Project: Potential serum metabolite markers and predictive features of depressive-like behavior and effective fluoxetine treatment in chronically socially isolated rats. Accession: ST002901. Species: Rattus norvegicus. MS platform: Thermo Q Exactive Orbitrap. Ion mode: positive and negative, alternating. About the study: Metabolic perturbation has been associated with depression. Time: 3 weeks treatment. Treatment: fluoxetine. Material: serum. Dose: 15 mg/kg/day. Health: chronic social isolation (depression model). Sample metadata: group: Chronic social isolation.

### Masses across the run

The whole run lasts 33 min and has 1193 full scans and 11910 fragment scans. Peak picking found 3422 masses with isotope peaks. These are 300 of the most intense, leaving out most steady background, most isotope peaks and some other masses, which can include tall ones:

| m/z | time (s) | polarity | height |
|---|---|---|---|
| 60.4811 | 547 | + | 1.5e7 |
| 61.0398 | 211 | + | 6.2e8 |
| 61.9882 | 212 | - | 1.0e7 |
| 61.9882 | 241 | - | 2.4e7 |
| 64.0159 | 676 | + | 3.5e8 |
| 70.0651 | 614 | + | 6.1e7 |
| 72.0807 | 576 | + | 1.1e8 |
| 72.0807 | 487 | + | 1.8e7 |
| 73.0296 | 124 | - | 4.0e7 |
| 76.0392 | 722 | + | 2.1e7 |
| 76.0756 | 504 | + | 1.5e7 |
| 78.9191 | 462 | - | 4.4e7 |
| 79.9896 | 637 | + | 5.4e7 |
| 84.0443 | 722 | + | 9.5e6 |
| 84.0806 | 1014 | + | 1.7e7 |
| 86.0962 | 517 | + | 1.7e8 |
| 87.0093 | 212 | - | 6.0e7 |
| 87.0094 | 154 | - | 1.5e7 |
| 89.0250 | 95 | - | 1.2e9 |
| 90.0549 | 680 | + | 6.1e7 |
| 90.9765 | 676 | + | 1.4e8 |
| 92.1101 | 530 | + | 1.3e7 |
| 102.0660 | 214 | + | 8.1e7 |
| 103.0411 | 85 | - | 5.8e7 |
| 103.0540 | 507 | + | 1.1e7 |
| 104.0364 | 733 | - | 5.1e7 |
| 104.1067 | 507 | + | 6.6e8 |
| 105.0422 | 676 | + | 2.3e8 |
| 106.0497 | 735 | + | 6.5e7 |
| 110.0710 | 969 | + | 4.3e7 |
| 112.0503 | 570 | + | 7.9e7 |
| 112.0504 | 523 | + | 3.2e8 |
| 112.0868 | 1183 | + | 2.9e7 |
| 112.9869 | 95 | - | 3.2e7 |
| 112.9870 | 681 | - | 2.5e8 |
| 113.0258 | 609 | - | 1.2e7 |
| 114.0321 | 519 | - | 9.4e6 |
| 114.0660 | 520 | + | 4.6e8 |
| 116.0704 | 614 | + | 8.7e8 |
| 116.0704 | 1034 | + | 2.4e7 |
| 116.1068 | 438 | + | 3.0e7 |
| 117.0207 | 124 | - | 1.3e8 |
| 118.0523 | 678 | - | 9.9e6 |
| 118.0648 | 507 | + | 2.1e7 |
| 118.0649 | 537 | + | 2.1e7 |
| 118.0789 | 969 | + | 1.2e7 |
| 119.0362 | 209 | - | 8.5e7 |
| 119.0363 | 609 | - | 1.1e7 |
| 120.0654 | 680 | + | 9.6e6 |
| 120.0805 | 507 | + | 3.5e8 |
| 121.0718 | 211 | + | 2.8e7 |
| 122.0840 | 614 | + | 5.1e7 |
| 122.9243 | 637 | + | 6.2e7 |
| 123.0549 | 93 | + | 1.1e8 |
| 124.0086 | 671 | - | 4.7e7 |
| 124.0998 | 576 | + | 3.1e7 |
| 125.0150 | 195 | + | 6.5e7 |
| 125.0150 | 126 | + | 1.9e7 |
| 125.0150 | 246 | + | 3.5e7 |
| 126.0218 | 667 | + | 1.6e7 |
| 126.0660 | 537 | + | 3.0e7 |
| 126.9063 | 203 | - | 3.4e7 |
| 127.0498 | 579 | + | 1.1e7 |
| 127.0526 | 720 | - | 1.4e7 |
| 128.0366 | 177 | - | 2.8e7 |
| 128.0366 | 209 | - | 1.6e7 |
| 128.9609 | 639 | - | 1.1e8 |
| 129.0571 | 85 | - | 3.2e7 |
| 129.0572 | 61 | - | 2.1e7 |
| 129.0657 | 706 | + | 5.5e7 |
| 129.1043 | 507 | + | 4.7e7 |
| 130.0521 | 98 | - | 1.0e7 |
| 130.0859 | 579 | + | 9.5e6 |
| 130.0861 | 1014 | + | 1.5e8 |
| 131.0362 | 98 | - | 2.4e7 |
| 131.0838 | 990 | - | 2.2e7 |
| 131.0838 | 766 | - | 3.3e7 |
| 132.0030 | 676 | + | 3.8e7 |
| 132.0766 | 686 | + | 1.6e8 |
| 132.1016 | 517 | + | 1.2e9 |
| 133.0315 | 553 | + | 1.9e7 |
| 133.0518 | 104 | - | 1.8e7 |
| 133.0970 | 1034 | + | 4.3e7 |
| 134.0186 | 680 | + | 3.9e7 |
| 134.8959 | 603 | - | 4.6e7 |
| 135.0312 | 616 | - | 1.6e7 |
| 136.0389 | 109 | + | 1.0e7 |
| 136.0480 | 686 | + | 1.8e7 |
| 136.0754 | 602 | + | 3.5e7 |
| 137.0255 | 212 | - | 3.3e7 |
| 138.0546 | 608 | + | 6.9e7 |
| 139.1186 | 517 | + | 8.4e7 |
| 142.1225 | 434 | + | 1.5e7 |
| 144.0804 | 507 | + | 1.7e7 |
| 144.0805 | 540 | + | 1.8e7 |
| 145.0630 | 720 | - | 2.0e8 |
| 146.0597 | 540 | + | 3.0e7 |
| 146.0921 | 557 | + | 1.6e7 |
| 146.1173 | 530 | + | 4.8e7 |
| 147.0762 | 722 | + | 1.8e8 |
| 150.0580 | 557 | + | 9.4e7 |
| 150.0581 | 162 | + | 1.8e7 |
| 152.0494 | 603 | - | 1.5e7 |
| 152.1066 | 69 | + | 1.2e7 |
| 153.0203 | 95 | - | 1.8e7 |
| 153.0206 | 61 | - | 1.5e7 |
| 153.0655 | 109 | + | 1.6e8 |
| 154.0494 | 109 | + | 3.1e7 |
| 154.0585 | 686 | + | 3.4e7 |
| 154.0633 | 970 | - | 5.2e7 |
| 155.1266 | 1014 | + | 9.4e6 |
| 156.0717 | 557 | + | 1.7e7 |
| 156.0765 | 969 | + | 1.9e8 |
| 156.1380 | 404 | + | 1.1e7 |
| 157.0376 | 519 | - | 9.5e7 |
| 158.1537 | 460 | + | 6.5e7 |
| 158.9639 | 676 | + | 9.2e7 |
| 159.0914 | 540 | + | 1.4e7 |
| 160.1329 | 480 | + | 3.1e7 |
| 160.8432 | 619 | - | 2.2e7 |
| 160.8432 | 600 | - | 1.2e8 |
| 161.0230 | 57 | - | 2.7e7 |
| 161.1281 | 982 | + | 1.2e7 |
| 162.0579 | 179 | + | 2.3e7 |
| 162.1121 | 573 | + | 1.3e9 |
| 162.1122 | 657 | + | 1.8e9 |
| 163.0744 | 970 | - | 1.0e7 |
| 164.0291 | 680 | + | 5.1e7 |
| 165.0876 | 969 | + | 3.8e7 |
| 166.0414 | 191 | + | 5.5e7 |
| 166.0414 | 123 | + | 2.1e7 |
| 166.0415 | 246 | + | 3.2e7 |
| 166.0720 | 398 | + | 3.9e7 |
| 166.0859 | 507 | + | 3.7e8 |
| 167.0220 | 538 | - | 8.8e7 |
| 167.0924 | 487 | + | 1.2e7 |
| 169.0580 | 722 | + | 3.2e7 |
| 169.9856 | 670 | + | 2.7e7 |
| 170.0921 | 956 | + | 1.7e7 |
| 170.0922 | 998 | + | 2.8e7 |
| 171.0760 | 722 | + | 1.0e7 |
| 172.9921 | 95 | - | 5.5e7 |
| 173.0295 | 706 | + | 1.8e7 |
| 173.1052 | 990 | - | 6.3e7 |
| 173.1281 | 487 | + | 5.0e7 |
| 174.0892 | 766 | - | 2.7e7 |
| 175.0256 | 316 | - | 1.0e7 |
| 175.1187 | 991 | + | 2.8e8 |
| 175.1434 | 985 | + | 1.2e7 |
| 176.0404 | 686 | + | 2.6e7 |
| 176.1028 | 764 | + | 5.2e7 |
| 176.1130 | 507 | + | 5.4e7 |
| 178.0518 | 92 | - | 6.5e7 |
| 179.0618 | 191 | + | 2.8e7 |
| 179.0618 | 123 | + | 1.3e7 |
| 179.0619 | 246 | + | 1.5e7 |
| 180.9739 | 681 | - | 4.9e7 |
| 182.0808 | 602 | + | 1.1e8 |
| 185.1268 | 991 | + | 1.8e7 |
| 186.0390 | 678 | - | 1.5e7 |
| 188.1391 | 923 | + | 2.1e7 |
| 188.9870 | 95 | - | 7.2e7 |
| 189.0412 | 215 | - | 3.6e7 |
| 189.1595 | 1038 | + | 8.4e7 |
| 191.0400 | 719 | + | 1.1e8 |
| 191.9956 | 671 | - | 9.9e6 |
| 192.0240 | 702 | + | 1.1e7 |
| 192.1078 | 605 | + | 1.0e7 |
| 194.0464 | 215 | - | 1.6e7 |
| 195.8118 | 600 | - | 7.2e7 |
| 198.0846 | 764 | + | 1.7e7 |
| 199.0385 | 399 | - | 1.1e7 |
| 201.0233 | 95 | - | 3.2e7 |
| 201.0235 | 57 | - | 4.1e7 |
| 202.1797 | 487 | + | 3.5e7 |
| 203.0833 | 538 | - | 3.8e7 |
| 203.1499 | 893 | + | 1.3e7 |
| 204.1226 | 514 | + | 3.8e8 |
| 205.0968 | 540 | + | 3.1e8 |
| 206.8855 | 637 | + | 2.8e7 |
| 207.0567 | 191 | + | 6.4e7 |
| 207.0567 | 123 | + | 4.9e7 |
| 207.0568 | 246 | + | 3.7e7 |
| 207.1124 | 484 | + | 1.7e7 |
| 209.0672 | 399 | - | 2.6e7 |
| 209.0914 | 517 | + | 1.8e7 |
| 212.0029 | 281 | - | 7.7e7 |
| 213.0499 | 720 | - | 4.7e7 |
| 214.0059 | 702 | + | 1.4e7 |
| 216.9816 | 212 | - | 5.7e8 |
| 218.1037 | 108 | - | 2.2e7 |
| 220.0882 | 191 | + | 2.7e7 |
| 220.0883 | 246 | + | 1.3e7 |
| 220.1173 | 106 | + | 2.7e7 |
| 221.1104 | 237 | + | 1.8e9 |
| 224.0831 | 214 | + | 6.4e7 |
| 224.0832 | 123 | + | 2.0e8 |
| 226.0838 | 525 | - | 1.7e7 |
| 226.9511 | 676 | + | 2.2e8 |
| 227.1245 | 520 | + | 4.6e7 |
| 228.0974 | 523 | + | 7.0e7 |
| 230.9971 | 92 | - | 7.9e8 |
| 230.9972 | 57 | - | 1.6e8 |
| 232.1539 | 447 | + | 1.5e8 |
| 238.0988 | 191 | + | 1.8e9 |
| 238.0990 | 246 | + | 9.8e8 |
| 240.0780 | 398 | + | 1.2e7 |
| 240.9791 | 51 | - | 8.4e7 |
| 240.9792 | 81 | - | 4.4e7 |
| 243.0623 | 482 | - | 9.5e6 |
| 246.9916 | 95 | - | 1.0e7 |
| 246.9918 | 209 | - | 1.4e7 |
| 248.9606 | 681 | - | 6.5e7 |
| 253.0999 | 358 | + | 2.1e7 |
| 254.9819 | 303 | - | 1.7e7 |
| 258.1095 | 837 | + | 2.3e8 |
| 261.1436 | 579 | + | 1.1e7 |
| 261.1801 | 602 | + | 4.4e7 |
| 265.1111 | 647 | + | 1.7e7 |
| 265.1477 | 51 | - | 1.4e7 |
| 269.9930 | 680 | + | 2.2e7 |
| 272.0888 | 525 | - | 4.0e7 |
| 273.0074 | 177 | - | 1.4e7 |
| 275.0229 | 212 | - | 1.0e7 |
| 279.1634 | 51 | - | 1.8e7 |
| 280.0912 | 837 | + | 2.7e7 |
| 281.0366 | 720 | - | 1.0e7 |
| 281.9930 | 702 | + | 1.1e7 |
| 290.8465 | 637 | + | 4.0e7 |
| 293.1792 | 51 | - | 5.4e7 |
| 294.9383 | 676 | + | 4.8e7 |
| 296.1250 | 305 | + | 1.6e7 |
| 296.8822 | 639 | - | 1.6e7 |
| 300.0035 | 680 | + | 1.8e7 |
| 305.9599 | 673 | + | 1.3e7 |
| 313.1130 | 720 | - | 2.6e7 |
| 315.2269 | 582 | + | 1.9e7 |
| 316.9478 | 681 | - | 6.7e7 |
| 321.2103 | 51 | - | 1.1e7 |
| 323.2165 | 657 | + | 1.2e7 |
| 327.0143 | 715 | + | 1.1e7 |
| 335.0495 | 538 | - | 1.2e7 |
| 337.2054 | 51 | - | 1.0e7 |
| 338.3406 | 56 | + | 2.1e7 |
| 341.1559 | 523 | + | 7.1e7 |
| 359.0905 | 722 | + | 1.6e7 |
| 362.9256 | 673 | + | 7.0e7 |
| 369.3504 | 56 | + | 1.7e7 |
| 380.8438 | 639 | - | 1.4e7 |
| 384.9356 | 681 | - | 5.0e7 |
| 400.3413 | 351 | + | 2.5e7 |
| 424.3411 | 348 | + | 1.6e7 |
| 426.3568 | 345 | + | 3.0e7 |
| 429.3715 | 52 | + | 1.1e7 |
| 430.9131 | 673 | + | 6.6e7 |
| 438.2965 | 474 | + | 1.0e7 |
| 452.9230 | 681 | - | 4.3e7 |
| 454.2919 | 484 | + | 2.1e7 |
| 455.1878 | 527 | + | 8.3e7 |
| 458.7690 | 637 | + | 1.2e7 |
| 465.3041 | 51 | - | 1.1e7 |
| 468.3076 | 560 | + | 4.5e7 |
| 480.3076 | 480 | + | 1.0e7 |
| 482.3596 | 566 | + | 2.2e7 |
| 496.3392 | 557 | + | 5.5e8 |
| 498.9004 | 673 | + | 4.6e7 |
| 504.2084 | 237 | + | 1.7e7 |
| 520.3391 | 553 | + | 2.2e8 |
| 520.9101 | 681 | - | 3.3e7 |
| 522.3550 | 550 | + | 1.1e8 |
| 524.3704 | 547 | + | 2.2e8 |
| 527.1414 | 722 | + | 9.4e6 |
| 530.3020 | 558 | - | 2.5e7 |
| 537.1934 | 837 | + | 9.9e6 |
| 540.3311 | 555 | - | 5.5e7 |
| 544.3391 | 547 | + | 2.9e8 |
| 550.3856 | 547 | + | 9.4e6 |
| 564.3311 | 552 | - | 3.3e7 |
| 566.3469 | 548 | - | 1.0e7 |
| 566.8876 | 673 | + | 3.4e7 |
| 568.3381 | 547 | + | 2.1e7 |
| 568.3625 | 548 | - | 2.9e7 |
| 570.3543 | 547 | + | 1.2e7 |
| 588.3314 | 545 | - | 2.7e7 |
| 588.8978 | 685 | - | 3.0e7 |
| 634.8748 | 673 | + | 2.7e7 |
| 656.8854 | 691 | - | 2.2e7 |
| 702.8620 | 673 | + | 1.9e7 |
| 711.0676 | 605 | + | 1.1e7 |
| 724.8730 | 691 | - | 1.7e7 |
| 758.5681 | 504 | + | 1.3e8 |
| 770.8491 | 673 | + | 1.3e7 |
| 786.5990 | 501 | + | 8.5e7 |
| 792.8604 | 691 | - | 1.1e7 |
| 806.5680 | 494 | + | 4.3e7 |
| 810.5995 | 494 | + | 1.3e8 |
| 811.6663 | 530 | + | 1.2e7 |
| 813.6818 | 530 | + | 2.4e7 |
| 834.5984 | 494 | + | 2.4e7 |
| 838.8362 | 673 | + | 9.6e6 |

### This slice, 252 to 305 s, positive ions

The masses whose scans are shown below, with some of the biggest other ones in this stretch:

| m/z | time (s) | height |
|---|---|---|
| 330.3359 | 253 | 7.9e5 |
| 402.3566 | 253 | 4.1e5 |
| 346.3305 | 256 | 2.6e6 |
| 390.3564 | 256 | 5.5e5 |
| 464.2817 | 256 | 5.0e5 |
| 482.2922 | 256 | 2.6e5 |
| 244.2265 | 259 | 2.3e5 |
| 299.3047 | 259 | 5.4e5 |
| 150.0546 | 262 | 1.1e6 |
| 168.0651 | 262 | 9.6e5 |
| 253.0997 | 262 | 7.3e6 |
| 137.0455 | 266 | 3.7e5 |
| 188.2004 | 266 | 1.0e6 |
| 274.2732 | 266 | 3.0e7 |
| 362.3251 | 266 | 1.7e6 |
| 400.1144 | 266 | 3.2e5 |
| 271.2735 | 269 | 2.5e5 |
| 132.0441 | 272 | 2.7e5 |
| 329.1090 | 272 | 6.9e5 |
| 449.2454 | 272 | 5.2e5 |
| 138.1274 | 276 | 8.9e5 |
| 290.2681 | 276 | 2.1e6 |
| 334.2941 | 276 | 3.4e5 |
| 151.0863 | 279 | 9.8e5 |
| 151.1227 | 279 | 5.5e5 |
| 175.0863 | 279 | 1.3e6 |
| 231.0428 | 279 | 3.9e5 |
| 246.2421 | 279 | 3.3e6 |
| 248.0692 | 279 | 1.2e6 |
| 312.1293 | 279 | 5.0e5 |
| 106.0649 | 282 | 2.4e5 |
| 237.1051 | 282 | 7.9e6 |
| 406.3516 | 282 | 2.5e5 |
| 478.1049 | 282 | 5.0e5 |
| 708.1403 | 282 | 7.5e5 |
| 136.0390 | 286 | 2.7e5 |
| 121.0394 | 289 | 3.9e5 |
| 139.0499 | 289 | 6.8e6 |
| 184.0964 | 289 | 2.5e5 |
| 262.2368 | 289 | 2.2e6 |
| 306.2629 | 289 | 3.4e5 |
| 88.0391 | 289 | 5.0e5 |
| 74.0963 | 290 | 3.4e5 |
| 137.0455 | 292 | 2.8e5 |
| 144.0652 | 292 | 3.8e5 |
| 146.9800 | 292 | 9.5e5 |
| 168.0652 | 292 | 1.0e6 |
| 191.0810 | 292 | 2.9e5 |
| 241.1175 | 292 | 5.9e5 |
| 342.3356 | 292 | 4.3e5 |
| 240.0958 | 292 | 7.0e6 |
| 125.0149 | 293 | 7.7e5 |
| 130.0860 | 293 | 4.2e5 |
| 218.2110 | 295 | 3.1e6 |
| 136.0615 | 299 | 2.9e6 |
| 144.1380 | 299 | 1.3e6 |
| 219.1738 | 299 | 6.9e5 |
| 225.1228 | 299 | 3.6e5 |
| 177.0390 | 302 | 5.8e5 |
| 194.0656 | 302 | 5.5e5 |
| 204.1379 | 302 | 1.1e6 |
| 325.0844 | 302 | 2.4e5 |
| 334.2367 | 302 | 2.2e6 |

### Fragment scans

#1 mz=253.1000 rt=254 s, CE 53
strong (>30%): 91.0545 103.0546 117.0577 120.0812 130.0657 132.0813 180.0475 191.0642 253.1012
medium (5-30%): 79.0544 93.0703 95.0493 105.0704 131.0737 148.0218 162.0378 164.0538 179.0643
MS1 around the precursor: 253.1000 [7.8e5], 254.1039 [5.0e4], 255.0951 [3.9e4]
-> C12H17N2O2S+; most likely C12H16N2O2S as [M+H]+. No structure assigned. (p = 0.92).
Assigned peaks:
- 79.0544 C6H7+
- 91.0545 C7H7+
- 93.0703 C7H9+
- 95.0493 C6H7O+
- 103.0546 C8H7+
- 105.0704 C8H9+
- 117.0577 C8H7N+•
- 120.0812 C8H10N+
- 130.0657 C9H8N+
- 131.0737 C9H9N+•
- 132.0813 C9H10N+
- 148.0218 C8H6NS+
- 162.0378 C9H8NS+
- 164.0538 C9H10NS+
- 179.0643 C9H11N2S+
- 180.0475 C9H10NOS+
- 191.0642 C10H11N2S+
- 253.1012 precursor

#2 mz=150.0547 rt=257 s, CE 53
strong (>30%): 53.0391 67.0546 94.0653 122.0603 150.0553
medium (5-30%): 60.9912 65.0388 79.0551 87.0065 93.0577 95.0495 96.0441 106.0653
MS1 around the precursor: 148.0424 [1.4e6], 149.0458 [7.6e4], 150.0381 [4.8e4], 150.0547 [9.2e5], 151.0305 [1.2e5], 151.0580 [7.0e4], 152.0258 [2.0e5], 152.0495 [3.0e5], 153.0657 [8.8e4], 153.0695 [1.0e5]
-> Composition C8H8NO2+; not identified further. (p = 1.00). Likely class: Pyridines and derivatives.
Assigned peaks:
- 53.0391 C4H5+
- 65.0388 C5H5+
- 67.0546 C5H7+
- 79.0551 C6H7+
- 94.0653 C6H8N+
- 95.0495 C6H7O+
- 96.0441 C5H6NO+
- 106.0653 C7H8N+
- 122.0603 C7H8NO+
- 150.0553 precursor

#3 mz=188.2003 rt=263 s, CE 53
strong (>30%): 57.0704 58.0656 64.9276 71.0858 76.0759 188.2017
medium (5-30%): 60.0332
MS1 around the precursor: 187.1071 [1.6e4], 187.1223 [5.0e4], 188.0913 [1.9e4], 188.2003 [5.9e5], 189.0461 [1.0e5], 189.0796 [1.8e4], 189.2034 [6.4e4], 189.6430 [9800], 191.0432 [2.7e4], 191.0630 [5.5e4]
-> C11H26NO+; most likely C11H25NO as [M+H]+. No structure assigned. (p = 0.98). Likely class: Organonitrogen compounds.
Assigned peaks:
- 57.0704 C4H9+
- 58.0656 C3H8N+
- 71.0858 C5H11+
- 76.0759 C3H10NO+
- 188.2017 precursor

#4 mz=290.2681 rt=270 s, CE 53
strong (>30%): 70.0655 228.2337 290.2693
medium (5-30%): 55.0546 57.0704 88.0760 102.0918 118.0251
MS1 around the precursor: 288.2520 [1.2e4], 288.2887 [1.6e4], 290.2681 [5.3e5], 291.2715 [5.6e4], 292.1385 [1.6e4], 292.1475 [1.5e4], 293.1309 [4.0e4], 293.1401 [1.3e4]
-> Composition C16H36NO3+; not identified further. (p = 1.00). Likely class: Organonitrogen compounds.
Assigned peaks:
- 55.0546 C4H7+
- 57.0704 C4H9+
- 70.0655 C4H8N+
- 88.0760 C4H10NO+
- 102.0918 C5H12NO+
- 228.2337 C14H30NO+
- 290.2693 precursor

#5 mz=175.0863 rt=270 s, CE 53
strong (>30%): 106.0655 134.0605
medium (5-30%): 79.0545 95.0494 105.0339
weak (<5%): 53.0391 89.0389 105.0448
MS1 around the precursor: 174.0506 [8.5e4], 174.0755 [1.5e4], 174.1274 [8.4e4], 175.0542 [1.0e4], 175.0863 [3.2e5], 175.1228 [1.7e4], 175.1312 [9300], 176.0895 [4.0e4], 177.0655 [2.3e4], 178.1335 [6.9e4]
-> Composition C10H11N2O+; not identified further. (p = 0.99).
Assigned peaks:
- 79.0545 C6H7+
- 95.0494 C6H7O+
- 105.0339 C7H5O+
- 106.0655 C7H8N+
- 134.0605 C8H8NO+

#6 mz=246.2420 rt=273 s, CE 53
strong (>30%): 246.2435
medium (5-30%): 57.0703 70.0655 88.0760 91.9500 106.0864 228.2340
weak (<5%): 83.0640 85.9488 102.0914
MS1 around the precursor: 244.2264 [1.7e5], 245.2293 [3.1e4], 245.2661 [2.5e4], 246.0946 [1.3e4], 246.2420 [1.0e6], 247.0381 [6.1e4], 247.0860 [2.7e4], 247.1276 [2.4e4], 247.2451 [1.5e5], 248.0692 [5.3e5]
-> Composition C14H32NO2+; not identified further. (p = 1.00).
Assigned peaks:
- 57.0703 C4H9+
- 246.2435 precursor

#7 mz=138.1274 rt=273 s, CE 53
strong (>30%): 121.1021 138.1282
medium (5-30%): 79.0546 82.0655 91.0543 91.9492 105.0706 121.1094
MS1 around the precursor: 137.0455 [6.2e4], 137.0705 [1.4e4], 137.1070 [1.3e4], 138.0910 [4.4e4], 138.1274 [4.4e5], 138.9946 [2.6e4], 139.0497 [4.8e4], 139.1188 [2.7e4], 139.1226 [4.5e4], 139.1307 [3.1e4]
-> Composition C9H16N+; not identified further. (p = 0.99).
Assigned peaks:
- 79.0546 C6H7+
- 82.0655 C5H8N+
- 121.1021 C9H13+
- 138.1282 precursor

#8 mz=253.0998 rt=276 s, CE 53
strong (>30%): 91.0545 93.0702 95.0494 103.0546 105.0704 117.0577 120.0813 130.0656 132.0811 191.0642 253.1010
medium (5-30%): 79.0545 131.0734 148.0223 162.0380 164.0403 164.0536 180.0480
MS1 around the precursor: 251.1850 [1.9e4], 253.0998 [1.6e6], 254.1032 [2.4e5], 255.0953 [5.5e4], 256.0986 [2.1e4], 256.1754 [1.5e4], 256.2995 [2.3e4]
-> C12H17N2O2S+; most likely C12H16N2O2S as [M+H]+. No structure assigned. (p = 0.92).
Assigned peaks:
- 79.0545 C6H7+
- 91.0545 C7H7+
- 93.0702 C7H9+
- 95.0494 C6H7O+
- 103.0546 C8H7+
- 105.0704 C8H9+
- 117.0577 C8H7N+•
- 120.0813 C8H10N+
- 130.0656 C9H8N+
- 131.0734 C9H9N+•
- 132.0811 C9H10N+
- 148.0223 C8H6NS+
- 162.0380 C9H8NS+
- 164.0403 C8H8N2S+•
- 164.0536 C9H10NS+
- 180.0480 C9H10NOS+
- 191.0642 C10H11N2S+
- 253.1010 precursor

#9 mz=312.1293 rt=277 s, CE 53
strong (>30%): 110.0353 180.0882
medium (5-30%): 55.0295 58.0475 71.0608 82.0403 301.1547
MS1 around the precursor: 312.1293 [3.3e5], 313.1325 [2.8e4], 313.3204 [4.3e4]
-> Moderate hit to N2,N2-Dimethylguanosine, CN(C)c1nc(=O)c2ncn(C3OC(CO)C(O)C3O)c2[nH]1; C12H17N5O5 as [M+H]+. The formula is firmer than the structure. Compound class: Nucleosides, nucleotides, and analogues / Purine nucleosides.
Assigned peaks:
- 55.0295 C2H3N2+
- 71.0608 C3H7N2+
- 82.0403 C3H4N3+
- 110.0353 C4H4N3O+
- 180.0882 C7H10N5O+

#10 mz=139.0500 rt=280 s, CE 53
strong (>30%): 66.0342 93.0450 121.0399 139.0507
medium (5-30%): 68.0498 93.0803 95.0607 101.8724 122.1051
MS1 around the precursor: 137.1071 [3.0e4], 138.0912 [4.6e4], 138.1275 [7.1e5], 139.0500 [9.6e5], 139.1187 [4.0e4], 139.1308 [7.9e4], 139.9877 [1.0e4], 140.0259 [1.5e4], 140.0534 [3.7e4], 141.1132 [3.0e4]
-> [M+H]+, C6H6N2O2, [nH]1cncc1C=CC(=O)O, Urocanic acid [level 2] No standard was run, so an isomer is possible. Belongs to Organoheterocyclic compounds / Azoles.
Assigned peaks:
- 66.0342 C4H4N+
- 68.0498 C4H6N+
- 93.0450 C5H5N2+
- 95.0607 C5H7N2+
- 121.0399 C6H5N2O+
- 139.0507 precursor

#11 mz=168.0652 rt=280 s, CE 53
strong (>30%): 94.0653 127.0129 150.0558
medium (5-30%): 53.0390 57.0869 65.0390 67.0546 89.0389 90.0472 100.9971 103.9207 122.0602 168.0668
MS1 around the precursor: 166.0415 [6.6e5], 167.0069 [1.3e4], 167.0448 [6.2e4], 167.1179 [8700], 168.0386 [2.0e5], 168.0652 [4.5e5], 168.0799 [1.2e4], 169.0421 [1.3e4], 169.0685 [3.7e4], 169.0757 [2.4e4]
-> Likely Pyridoxal, Cc1ncc(CO)c(C=O)c1O (C8H9NO3, [M+H]+). (p = 0.75). Likely class: Pyridines and derivatives.
Possible structures for C8H9NO3 [M+H]+ (probability):
- Pyridoxal, Cc1ncc(CO)c(C=O)c1O 0.75
- not listed 0.25
Assigned peaks:
- 53.0390 C4H5+
- 65.0390 C5H5+
- 67.0546 C5H7+
- 89.0389 C7H5+
- 94.0653 C6H8N+
- 122.0602 C7H8NO+
- 150.0558 C8H8NO2+
- 168.0668 precursor

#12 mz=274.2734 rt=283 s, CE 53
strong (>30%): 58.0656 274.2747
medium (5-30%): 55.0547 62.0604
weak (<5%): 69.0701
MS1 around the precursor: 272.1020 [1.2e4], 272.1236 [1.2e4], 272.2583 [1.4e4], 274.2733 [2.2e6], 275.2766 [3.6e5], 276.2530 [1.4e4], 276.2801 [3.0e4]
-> Composition C16H36NO2+; not identified further. (p = 1.00).
Assigned peaks:
- 55.0547 C4H7+
- 58.0656 C3H8N+
- 62.0604 C2H8NO+
- 69.0701 C5H9+
- 274.2747 precursor

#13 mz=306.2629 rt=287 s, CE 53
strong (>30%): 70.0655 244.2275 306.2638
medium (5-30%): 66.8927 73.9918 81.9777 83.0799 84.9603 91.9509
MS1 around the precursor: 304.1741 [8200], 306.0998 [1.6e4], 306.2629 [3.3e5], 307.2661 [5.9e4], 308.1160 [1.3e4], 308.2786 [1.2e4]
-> C16H36NO4+; most likely C16H35NO4 as [M+H]+. No structure assigned. This scan alone may not settle the call. (p = 0.90).
Assigned peaks:
- 70.0655 C4H8N+
- 244.2275 C14H30NO2+
- 306.2638 precursor

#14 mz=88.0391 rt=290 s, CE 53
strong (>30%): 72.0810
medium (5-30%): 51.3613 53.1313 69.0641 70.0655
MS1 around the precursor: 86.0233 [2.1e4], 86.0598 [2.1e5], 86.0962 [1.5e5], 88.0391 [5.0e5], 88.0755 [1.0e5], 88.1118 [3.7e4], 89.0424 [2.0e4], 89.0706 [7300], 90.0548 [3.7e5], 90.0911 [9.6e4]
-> Composition C3H6NO2+; not identified further. Much of the strong signal is not assigned to this ion.

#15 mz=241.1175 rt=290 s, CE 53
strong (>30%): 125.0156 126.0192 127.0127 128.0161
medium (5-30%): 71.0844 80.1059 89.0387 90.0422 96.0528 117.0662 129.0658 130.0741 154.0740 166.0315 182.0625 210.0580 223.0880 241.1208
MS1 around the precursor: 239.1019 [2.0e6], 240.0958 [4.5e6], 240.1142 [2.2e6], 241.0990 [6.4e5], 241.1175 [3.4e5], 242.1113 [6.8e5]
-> Unassigned. The spectrum may be mixed.

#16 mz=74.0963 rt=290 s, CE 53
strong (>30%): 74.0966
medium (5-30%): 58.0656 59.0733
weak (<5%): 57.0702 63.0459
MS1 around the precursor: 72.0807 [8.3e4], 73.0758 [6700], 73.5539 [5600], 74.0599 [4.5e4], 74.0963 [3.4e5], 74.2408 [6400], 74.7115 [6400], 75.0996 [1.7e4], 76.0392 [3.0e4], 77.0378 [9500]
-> C4H12N+; most likely C4H11N as [M+H]+. No structure assigned. (p = 0.79). Likely class: Organonitrogen compounds.
Assigned peaks:
- 57.0702 C4H9+
- 58.0656 C3H8N+
- 74.0966 precursor

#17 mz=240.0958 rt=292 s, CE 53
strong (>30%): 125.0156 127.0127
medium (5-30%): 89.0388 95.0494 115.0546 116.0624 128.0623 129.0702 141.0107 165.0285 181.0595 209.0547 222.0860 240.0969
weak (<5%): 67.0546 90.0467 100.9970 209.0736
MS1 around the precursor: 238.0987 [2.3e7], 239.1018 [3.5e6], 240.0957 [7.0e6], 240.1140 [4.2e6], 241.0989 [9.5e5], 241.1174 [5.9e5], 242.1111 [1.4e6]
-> Composition C13H17ClNO+; not identified further. What was isolated is the M+2 isotope of that ion.

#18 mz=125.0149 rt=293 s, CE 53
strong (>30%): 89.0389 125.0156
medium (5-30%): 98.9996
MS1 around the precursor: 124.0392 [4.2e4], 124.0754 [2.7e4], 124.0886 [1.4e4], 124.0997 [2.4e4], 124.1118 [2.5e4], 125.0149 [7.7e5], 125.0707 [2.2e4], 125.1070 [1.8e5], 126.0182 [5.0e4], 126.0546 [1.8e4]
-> C7H6Cl+; most likely C7H5Cl as [M+H]+. No structure assigned. (p = 0.80).
Assigned peaks:
- 89.0389 C7H5+
- 98.9996 C5H4Cl+
- 125.0156 precursor

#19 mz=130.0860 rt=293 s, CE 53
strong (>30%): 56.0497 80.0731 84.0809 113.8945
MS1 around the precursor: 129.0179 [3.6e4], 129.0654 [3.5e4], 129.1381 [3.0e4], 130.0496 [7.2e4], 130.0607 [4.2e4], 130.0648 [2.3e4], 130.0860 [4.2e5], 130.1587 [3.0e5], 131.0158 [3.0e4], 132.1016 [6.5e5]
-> C6H12NO2+; most likely C6H11NO2 as [M+H]+. No structure assigned. (p = 0.86) Likely class: Carboxylic acids and derivatives. The spectrum may be mixed.
Possible structures for C6H11NO2 [M+H]+ (probability):
- Pipecolic acid, O=C(O)C1CCCCN1 0.27
- Nipecotic acid, O=C(O)C1CCCNC1 0.05
- not listed 0.68
Assigned peaks:
- 56.0497 C3H6N+
- 84.0809 C5H10N+

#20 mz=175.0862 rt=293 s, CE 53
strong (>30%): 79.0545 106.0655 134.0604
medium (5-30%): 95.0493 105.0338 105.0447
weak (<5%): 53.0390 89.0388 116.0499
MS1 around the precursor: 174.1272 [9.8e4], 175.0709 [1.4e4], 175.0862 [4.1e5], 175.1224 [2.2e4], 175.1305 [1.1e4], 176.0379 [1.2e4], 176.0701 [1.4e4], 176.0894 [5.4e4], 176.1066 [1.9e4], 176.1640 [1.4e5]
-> Composition C10H11N2O+; not identified further. (p = 0.99).
Assigned peaks:
- 53.0390 C4H5+
- 79.0545 C6H7+
- 95.0493 C6H7O+
- 105.0338 C7H5O+
- 105.0447 C6H5N2+
- 106.0655 C7H8N+
- 116.0499 C8H6N+
- 134.0604 C8H8NO+

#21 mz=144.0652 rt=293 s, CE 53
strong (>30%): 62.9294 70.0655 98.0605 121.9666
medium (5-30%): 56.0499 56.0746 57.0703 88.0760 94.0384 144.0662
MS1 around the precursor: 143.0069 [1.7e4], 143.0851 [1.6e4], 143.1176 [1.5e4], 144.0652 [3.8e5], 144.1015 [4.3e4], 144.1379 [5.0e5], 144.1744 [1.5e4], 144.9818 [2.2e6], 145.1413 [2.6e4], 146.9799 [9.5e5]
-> Tentative composition C6H10NO3+. (p = 0.80) The spectrum may be mixed.
Possible structures for C6H9NO3 [M+H]+ (probability):
- 2,5-dimethyl-4,5-dihydro-1,3-oxazole-4-carboxylic acid, CC1=NC(C(=O)O)C(C)O1 0.25
- CC1=NC(C(=O)O)CCO1 (in silico) 0.07
- O=C1CCCC(C(=O)O)N1 0.04
- not listed 0.64
Assigned peaks:
- 56.0499 C3H6N+
- 57.0703 C4H9+
- 70.0655 C4H8N+
- 88.0760 C4H10NO+
- 98.0605 C5H8NO+
- 144.0662 precursor

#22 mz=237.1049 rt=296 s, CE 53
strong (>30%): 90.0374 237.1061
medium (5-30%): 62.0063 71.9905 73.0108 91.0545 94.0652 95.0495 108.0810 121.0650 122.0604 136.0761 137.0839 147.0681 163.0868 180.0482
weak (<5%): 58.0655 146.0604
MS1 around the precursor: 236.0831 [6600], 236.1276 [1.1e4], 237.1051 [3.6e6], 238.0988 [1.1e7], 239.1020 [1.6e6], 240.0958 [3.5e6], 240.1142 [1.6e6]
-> Tentatively 4-(5,6-dihydro-4H-1,3-thiazin-2-ylamino)-3,5-dimethylphenol, Cc1cc(O)cc(C)c1NC1=NCCCS1 or a related isomer (C12H16N2OS, [M+H]+). (p = 0.52).
Possible structures for C12H16N2OS [M+H]+ (probability):
- 4-(5,6-dihydro-4H-1,3-thiazin-2-ylamino)-3,5-dimethylphenol, Cc1cc(O)cc(C)c1NC1=NCCCS1 0.41
- 3-(5,6-dihydro-4H-1,3-thiazin-2-ylamino)-2,4-dimethylphenol, Cc1ccc(O)c(C)c1NC1=NCCCS1 0.14
- not listed 0.45
Assigned peaks:
- 58.0655 C3H8N+
- 62.0063 CH4NS+
- 71.9905 C2H2NS+
- 73.0108 C3H5S+
- 90.0374 C3H8NS+
- 91.0545 C7H7+
- 94.0652 C6H8N+
- 95.0495 C6H7O+
- 108.0810 C7H10N+
- 121.0650 C8H9O+
- 122.0604 C7H8NO+
- 136.0761 C8H10NO+
- 137.0839 C8H11NO+•
- 146.0604 C9H8NO+
- 147.0681 C9H9NO+•
- 163.0868 C9H11N2O+
- 180.0482 C9H10NOS+
- 237.1061 precursor

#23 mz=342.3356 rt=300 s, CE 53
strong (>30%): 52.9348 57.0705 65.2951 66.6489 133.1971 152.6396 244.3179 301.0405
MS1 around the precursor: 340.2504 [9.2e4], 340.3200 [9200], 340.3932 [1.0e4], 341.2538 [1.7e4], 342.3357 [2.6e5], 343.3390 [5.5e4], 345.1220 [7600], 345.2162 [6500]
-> Tentative composition C21H44NO2+. Much of the strong signal is not assigned to this ion.

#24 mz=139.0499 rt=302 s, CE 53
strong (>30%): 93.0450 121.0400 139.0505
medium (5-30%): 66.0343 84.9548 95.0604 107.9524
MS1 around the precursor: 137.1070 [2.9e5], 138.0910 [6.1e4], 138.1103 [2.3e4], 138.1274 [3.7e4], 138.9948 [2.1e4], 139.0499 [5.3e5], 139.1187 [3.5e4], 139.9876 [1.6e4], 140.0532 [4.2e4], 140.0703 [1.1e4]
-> [M+H]+ of C6H6N2O2; best candidate, uncertain: Urocanic acid, O=C(O)C=Cc1cnc[nH]1. (p = 0.61). Likely class: Azoles.
Possible structures for C6H6N2O2 [M+H]+ (probability):
- Urocanic acid, O=C(O)C=Cc1cnc[nH]1 0.61
- not listed 0.39
Assigned peaks:
- 66.0343 C4H4N+
- 93.0450 C5H5N2+
- 95.0604 C5H7N2+
- 121.0400 C6H5N2O+
- 139.0505 precursor

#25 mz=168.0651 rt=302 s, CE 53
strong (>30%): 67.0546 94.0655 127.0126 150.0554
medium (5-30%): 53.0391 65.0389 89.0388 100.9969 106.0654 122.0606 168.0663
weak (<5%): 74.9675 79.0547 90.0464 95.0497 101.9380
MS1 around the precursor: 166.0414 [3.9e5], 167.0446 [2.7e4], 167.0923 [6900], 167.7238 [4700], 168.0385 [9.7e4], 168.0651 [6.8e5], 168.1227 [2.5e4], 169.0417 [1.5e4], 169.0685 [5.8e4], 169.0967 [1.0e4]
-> Tentative: Pyridoxal (C8H9NO3, [M+H]+), Cc1ncc(CO)c(C=O)c1O, or a close isomer. Belongs to Organoheterocyclic compounds > Pyridines and derivatives.
Assigned peaks:
- 53.0391 C4H5+
- 65.0389 C5H5+
- 67.0546 C5H7+
- 79.0547 C6H7+
- 94.0655 C6H8N+
- 95.0497 C6H7O+
- 106.0654 C7H8N+
- 122.0606 C7H8NO+
- 150.0554 C8H8NO2+
- 168.0663 precursor

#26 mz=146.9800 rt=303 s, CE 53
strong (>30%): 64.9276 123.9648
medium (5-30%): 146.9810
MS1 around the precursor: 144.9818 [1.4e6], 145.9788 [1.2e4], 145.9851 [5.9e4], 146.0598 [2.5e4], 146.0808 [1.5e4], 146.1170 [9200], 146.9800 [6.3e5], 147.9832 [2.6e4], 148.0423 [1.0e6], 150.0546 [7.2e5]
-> Reads as inorganic or metal-containing ion. (p = 0.80)

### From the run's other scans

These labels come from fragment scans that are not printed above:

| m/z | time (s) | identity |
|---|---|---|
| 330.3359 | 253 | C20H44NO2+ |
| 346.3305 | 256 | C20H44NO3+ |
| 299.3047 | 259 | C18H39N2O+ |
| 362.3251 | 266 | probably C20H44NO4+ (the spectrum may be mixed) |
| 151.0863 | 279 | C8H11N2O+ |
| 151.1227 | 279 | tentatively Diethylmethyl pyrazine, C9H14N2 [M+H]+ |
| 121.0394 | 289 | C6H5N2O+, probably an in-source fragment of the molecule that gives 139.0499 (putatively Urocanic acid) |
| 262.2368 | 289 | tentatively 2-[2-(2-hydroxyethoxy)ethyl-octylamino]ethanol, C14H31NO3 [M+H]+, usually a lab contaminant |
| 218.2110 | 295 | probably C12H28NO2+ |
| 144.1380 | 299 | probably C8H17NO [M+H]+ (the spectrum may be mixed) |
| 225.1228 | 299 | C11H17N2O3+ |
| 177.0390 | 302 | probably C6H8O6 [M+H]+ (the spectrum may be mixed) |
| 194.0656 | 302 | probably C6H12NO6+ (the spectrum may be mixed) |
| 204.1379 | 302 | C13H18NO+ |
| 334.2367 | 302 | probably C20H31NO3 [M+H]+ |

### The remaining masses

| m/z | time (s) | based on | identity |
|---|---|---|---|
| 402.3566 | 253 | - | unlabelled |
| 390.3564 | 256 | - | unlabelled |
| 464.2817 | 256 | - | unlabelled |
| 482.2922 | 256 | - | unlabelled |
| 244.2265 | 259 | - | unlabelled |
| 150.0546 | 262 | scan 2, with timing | probably [M+H-H2O]+ of the molecule that gives 168.0651 (likely Pyridoxal) |
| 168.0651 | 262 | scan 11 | likely Pyridoxal, C8H9NO3 [M+H]+ |
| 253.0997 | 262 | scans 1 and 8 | probably C12H16N2O2S [M+H]+ |
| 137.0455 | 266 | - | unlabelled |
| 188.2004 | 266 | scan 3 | probably C11H25NO [M+H]+ |
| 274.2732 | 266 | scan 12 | C16H36NO2+ |
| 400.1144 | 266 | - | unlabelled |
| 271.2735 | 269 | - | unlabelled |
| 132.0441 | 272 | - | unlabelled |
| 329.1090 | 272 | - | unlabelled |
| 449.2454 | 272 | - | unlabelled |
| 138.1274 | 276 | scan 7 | C9H16N+ |
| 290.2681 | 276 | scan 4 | C16H36NO3+ |
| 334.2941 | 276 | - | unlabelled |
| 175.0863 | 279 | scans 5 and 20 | C10H11N2O+ |
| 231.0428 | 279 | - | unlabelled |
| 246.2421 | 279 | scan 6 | C14H32NO2+ |
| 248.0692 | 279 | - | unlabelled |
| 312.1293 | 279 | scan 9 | tentatively N2,N2-Dimethylguanosine or an isomer, C12H17N5O5 [M+H]+ |
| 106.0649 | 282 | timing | probably an in-source fragment of the molecule that gives 175.0863 (C10H11N2O+) |
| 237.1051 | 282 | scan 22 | tentatively 4-(5,6-dihydro-4H-1,3-thiazin-2-ylamino)-3,5-dimethylphenol or an isomer, C12H16N2OS [M+H]+ |
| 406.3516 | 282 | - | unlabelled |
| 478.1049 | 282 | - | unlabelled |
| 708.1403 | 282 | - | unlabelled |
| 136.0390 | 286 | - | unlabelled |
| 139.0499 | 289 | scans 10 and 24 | putatively Urocanic acid, C6H6N2O2 [M+H]+ |
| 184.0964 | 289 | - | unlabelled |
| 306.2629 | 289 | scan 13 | probably C16H35NO4 [M+H]+ |
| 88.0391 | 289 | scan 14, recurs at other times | probably C3H6NO2+ (the spectrum may be mixed) (perhaps background, or a peak's tail) |
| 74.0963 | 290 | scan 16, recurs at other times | probably C4H11N [M+H]+ (perhaps background, or a peak's tail) |
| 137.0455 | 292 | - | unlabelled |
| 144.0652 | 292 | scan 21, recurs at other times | tentatively C6H10NO3+ (the spectrum may be mixed) (perhaps background, or a peak's tail) |
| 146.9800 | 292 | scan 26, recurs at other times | probably an inorganic or metal-containing ion (perhaps background, or a peak's tail) |
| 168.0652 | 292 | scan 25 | tentatively Pyridoxal or an isomer, C8H9NO3 [M+H]+ |
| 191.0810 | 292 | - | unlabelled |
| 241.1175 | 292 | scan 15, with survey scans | probably an isotope peak of 240.1141 |
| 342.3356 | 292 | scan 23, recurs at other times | tentatively C21H44NO2+ (the spectrum may be mixed) (perhaps background, or a peak's tail) |
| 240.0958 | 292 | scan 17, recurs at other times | perhaps an isotope peak of C13H17ClNO+ (perhaps background, or a peak's tail) |
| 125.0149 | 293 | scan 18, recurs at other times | probably C7H5Cl [M+H]+ (perhaps background, or a peak's tail) |
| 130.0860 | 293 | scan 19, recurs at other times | probably C6H11NO2 [M+H]+ (the spectrum may be mixed) (perhaps background, or a peak's tail) |
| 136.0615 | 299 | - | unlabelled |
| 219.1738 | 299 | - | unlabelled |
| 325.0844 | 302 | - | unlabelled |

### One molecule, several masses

- At 262 s, 2 masses probably come from one molecule, likely Pyridoxal (C8H9NO3): 168.0651 [M+H]+ and 150.0546 [M+H-H2O]+.
- At 289 s, 2 masses probably come from one molecule, putatively Urocanic acid (C6H6N2O2): 139.0499 [M+H]+ and 121.0394 fragment.